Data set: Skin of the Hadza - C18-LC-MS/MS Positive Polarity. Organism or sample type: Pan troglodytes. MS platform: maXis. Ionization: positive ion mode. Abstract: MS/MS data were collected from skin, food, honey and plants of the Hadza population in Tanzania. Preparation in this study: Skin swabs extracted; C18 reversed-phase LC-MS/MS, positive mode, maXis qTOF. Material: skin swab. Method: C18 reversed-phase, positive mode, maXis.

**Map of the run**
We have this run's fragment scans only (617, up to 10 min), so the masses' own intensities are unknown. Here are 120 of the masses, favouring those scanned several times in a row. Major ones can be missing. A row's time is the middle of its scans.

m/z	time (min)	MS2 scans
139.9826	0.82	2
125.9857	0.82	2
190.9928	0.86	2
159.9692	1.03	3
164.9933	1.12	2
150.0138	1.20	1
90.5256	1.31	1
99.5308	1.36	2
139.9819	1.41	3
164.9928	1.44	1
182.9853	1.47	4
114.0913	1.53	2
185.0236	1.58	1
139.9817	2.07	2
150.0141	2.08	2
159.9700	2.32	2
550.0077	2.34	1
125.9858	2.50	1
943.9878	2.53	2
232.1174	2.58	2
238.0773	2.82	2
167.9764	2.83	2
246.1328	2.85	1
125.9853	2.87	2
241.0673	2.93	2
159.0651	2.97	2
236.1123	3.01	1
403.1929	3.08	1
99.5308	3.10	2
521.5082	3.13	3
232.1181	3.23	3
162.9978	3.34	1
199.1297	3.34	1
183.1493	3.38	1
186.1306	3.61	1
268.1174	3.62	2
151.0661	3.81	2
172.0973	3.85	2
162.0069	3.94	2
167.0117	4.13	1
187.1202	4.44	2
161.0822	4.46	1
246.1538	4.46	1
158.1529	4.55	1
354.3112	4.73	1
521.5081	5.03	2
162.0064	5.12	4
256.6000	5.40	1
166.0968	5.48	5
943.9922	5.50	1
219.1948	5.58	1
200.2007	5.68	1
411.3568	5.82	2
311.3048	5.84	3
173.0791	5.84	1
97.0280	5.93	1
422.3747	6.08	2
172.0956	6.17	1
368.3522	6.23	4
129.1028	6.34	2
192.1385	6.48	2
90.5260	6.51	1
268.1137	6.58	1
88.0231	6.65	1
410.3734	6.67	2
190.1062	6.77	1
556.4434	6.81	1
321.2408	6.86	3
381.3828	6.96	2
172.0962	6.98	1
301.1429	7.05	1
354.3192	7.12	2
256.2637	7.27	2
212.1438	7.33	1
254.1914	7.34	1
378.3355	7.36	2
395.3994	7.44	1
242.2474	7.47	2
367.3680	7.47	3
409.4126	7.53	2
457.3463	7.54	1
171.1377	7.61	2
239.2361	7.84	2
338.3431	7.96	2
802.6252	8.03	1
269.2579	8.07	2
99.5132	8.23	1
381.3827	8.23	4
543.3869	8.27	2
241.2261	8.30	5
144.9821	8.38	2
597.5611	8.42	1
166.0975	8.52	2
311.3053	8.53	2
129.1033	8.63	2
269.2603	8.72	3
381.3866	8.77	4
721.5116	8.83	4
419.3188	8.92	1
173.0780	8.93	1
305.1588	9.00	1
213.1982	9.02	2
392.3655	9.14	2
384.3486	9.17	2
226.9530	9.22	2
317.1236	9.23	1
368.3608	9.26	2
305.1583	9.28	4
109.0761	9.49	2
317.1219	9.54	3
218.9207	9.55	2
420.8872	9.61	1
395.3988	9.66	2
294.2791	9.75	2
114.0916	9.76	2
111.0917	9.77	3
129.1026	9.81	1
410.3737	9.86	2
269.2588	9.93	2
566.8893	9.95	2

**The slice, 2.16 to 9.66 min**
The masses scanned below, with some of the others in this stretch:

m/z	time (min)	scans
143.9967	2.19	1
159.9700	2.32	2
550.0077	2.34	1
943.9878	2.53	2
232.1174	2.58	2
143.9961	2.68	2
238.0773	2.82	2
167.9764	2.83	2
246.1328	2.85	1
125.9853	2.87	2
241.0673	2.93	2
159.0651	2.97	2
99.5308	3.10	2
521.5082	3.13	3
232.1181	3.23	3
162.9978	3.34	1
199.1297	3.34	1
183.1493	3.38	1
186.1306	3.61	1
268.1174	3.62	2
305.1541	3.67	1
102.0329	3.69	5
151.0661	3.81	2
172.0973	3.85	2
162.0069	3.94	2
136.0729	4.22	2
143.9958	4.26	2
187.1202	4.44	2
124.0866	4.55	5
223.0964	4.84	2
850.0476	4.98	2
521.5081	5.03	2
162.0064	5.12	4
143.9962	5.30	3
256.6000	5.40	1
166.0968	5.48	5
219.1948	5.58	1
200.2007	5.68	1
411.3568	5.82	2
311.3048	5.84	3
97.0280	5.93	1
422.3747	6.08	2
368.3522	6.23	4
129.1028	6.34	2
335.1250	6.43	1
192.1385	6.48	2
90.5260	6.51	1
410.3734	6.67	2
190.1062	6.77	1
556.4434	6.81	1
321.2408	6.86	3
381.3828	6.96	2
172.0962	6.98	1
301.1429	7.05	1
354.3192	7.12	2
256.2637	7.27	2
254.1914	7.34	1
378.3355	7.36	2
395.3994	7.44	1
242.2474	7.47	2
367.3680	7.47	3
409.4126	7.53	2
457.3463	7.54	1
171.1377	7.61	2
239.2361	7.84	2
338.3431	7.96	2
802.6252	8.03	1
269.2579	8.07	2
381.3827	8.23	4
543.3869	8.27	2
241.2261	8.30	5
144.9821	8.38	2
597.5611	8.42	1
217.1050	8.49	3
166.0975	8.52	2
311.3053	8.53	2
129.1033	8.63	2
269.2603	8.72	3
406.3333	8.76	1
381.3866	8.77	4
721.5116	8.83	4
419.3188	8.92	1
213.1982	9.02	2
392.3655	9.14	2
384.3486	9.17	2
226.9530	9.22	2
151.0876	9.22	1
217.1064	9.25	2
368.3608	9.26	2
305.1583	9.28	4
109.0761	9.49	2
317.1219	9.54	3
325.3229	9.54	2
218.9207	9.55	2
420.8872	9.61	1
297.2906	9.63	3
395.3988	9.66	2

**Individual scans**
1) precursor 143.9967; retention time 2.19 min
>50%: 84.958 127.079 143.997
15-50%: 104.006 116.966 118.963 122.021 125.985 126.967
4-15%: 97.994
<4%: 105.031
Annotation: Reads as inorganic or metal-containing ion. This scan alone may not settle the call. Estimated probability 0.66.

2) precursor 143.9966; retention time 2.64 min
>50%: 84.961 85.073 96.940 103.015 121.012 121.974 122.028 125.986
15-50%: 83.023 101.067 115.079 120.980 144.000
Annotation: Neutral losses: H2O to 125.986. Small ions: 83.023 C3H3N2O+.

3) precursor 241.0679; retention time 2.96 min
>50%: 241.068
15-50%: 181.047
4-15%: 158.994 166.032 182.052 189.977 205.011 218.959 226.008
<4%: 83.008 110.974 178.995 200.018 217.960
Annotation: Best ion formula, uncertain: C9H14NaO6+. This scan alone may not settle the call.

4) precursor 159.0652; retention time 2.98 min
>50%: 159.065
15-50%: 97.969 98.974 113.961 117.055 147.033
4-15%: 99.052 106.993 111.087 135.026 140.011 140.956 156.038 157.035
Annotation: Best ion formula, uncertain: C7H11O4+. This scan alone may not settle the call. Much of the strong signal is not assigned to this ion.

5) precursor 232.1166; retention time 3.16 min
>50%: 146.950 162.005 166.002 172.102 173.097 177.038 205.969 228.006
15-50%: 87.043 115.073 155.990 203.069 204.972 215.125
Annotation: Best ion formula, uncertain: C10H18NO5+. This scan alone may not settle the call. Much of the strong signal is not assigned to this ion.

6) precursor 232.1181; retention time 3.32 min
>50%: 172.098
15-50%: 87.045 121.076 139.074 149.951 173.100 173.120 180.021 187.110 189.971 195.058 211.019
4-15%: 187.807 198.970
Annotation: Best ion formula, uncertain: C10H18NO5+. Much of the strong signal is not assigned to this ion.

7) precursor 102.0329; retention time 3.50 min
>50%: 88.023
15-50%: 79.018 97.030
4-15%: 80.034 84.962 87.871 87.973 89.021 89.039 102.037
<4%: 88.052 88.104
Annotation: No confident match or formula.

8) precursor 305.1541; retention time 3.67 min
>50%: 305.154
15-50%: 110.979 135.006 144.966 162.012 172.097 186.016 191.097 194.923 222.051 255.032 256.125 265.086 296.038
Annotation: Best ion formula, uncertain: C19H22NaO2+. Another ion of the same compound would help confirm this. Much of the strong signal is not assigned to this ion.

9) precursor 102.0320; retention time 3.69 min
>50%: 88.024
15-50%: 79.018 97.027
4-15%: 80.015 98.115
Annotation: Not annotated.

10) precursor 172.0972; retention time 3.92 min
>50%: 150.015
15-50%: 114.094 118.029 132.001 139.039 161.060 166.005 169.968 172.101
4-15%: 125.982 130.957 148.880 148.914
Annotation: Best ion formula, uncertain: C8H14NO3+. This scan alone may not settle the call. Much of the strong signal is not assigned to this ion.

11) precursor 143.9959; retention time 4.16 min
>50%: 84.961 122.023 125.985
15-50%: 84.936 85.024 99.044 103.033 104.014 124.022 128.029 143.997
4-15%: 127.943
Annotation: Reads as inorganic or metal-containing ion. This scan alone may not settle the call. Estimated probability 0.71.

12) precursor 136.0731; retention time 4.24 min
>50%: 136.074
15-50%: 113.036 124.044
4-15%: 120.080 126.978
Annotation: Best ion formula, uncertain: C6H11NNaO+. This scan alone may not settle the call.

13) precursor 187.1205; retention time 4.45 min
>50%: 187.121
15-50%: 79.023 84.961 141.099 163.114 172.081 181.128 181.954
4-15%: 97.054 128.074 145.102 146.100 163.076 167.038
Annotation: Best ion formula, uncertain: C10H16N2Na+. Another ion of the same compound would help confirm this. Much of the strong signal is not assigned to this ion.

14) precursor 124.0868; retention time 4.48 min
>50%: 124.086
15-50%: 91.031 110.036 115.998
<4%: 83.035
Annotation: Best ion formula, uncertain: C6H10N3+. This scan alone may not settle the call.

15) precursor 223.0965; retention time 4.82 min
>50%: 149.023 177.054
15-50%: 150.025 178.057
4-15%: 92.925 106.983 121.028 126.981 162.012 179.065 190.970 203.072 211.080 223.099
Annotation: Ion C12H15O4+, likely [M+H]+ of C12H14O4; structure open. This scan alone may not settle the call. Estimated probability 0.83.
Fragment ions: 121.028 C7H5O2+; 149.023 C8H5O3+ loss of C4H10O; 177.054 C10H9O3+ loss of C2H6O; 223.099 C12H15O4+ precursor
Ranked candidates for C12H14O4 [M+H]+: Diethyl phthalate, CCOC(=O)c1ccccc1C(=O)OCC: 0.39; none of these: 0.61

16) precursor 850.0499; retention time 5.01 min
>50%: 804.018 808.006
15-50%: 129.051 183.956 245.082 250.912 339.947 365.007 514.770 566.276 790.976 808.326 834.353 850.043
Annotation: Neutral losses: C3H6 to 808.006, C3H9N to 790.976.

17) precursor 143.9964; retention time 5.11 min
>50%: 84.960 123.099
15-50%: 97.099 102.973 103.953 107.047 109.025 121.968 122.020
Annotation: Reads as inorganic or metal-containing ion. This scan alone may not settle the call. Estimated probability 0.64.

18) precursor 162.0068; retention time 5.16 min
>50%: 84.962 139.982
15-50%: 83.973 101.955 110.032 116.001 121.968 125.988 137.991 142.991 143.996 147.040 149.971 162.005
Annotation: Neutral losses: H2O to 143.996, CH2O2 to 116.001.

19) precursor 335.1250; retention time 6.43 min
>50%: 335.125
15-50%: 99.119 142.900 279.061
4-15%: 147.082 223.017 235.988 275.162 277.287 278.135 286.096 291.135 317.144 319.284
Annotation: Neutral losses: CO2 to 291.135, C4H8 to 279.061.

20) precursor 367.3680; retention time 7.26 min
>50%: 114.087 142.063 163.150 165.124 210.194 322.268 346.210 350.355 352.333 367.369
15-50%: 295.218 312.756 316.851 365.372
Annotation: Best ion formula, uncertain: C23H47N2O+. This scan alone may not settle the call. Much of the strong signal is not assigned to this ion.

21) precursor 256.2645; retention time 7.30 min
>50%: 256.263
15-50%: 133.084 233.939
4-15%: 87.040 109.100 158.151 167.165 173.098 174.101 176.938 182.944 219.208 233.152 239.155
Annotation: Best ion formula, uncertain: C16H34NO+. This spectrum alone may not be enough to confirm it.

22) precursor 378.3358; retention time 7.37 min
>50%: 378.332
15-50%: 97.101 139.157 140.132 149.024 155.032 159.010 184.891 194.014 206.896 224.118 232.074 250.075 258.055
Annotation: Best ion formula, uncertain: C22H45NNaO2+. Another ion of the same compound would help confirm this. Much of the strong signal is not assigned to this ion.

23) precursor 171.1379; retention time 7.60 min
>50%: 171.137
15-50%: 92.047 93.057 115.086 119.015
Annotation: Best ion formula, uncertain: C10H19O2+. This scan alone may not settle the call.

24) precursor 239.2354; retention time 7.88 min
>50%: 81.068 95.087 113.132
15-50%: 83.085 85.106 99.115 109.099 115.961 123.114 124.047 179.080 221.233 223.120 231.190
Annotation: Ion formula C16H31O+; adduct and structure open. This scan alone may not settle the call. Much of the strong signal is not assigned to this ion.

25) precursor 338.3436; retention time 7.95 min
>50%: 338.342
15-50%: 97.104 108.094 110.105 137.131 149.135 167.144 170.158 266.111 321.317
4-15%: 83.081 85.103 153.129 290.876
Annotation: Best ion formula, uncertain: C22H44NO+.

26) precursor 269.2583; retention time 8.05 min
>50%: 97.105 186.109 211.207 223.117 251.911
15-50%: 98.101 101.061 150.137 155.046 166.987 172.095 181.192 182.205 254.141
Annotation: Not annotated.

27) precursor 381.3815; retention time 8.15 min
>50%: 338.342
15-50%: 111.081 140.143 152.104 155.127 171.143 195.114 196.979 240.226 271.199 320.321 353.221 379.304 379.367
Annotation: Small ions: 140.143 C9H18N+.

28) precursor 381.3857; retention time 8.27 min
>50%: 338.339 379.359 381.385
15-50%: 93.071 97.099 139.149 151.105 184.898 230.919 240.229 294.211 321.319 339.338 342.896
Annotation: Neutral losses: C3H6 to 339.338. Small ions: 139.149 C10H19+, 93.071 C7H9+.

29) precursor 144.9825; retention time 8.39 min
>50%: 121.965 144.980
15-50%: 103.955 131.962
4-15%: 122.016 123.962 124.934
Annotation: Reads as inorganic or metal-containing ion. Estimated probability 0.80.

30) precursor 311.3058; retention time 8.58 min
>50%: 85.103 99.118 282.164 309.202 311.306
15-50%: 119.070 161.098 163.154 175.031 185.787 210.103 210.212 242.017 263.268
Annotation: Small ions: 99.118 C7H15+.

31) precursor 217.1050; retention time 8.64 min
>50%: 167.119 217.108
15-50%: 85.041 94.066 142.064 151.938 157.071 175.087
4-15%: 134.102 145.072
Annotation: Small ions: 94.066 C6H8N+.

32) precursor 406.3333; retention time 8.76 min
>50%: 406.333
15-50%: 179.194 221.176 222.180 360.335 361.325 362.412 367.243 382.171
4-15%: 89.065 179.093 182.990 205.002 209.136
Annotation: Best ion formula, uncertain: C25H44NO3+. This scan alone may not settle the call. Much of the strong signal is not assigned to this ion.

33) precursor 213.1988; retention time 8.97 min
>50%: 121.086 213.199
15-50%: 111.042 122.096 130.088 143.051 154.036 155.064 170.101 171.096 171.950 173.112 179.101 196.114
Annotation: Unknown.

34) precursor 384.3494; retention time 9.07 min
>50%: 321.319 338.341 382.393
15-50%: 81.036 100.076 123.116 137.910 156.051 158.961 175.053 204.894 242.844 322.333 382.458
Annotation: Best ion formula, uncertain: C23H46NO3+. Much of the strong signal is not assigned to this ion.

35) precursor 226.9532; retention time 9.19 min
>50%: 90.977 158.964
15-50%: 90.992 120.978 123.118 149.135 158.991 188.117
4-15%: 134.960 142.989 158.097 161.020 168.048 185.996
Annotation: Reads as salt cluster ion. This scan alone may not settle the call. Estimated probability 0.78.

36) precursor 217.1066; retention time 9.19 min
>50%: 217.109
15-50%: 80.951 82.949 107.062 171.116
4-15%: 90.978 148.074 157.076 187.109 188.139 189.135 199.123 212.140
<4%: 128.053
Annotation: Reads as inorganic or metal-containing ion. This scan alone may not settle the call. Estimated probability 0.75.

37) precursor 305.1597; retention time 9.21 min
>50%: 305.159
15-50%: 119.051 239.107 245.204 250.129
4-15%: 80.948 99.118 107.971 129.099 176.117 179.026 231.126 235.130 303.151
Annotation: Neutral losses: C5H7NO3 to 176.117. Small ions: 99.118 C7H15+.

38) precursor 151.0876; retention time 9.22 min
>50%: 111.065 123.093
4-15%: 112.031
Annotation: Best ion formula, uncertain: C8H11N2O+. Estimated probability 0.64.
Fragment ions: 123.093 C7H11N2+ loss of CO
Ranked candidates for C8H10N2O [M+H]+: 2-ethenyl-6-methyl-4H-pyrimidine-1-carbaldehyde, C=CC1=NCC=C(C)N1C=O: 0.26; none of these: 0.74

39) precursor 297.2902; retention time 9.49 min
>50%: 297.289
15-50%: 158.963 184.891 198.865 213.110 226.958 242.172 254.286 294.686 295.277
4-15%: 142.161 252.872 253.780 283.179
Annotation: Neutral losses: HNCO to 254.286. Small ions: 142.161 C9H20N+.

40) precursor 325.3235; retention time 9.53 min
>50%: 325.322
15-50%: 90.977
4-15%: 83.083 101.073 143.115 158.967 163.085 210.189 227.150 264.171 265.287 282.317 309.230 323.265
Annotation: Neutral losses: HNCO to 282.317.

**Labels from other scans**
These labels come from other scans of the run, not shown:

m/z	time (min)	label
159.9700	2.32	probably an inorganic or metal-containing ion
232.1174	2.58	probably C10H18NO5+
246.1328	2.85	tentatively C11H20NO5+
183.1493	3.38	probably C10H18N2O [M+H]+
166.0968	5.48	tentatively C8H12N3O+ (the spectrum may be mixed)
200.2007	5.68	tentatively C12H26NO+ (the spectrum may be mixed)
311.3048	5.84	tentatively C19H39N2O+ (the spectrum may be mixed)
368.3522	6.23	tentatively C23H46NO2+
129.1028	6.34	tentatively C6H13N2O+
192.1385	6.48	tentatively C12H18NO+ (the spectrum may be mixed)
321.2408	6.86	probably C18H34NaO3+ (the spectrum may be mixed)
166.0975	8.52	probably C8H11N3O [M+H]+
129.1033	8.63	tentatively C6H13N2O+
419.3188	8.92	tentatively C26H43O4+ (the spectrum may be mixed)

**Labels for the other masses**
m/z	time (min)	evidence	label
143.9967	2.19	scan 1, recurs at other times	probably an inorganic or metal-containing ion (perhaps background, or a peak's tail)
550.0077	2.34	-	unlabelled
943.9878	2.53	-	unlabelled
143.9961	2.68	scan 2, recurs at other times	unlabelled (perhaps background, or a peak's tail)
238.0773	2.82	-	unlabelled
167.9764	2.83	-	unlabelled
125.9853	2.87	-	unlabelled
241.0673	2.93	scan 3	tentatively C9H14NaO6+
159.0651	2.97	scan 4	tentatively C7H11O4+ (the spectrum may be mixed)
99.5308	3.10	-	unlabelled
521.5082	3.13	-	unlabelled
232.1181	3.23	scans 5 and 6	tentatively C10H18NO5+ (the spectrum may be mixed)
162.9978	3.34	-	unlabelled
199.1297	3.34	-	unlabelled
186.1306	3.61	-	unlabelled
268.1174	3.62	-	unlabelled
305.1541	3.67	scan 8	tentatively C19H22NaO2+ (the spectrum may be mixed)
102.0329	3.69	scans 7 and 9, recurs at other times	unlabelled (perhaps background, or a peak's tail)
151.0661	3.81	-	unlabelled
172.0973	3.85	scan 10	tentatively C8H14NO3+ (the spectrum may be mixed)
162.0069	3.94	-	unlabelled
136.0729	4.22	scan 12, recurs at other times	tentatively C6H11NNaO+ (perhaps background, or a peak's tail)
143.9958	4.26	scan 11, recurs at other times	probably an inorganic or metal-containing ion (perhaps background, or a peak's tail)
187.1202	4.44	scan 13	tentatively C10H16N2Na+ (the spectrum may be mixed)
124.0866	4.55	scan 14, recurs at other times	tentatively C6H10N3+ (perhaps background, or a peak's tail)
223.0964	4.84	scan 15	probably C12H14O4 [M+H]+
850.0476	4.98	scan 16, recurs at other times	unlabelled (perhaps background, or a peak's tail)
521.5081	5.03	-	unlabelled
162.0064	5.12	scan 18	unlabelled
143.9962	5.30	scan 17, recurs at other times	probably an inorganic or metal-containing ion (perhaps background, or a peak's tail)
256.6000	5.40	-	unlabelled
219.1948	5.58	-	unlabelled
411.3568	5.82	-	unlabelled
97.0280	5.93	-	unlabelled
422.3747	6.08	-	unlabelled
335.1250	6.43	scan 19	unlabelled
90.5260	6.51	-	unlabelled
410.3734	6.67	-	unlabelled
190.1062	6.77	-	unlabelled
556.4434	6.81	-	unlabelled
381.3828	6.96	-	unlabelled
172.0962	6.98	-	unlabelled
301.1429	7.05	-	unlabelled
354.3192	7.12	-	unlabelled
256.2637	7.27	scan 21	tentatively C16H34NO+
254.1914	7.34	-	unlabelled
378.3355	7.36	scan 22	tentatively C22H45NNaO2+ (the spectrum may be mixed)
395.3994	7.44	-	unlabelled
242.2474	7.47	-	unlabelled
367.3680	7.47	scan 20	tentatively C23H47N2O+ (the spectrum may be mixed)
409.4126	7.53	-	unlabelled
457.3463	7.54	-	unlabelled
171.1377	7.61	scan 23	tentatively C10H19O2+
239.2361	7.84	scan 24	probably C16H31O+ (the spectrum may be mixed)
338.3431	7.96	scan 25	tentatively C22H44NO+
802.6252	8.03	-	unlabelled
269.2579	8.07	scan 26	unlabelled
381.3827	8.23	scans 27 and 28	unlabelled
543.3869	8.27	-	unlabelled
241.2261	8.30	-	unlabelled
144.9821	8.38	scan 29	probably an inorganic or metal-containing ion
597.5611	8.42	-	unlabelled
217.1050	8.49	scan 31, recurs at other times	unlabelled (perhaps background, or a peak's tail)
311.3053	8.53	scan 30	unlabelled
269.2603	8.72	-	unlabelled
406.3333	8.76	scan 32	tentatively C25H44NO3+ (the spectrum may be mixed)
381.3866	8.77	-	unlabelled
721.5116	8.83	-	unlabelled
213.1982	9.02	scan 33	unlabelled
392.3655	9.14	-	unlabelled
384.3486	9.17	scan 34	tentatively C23H46NO3+ (the spectrum may be mixed)
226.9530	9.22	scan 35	probably a salt cluster ion
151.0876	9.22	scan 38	tentatively C8H11N2O+
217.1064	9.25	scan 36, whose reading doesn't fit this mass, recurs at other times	unlabelled (perhaps background, or a peak's tail)
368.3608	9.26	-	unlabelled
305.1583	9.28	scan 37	unlabelled
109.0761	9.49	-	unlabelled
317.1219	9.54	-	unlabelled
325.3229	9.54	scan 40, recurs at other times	unlabelled (perhaps background, or a peak's tail)
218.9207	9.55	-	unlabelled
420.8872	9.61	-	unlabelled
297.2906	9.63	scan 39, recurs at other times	unlabelled (perhaps background, or a peak's tail)
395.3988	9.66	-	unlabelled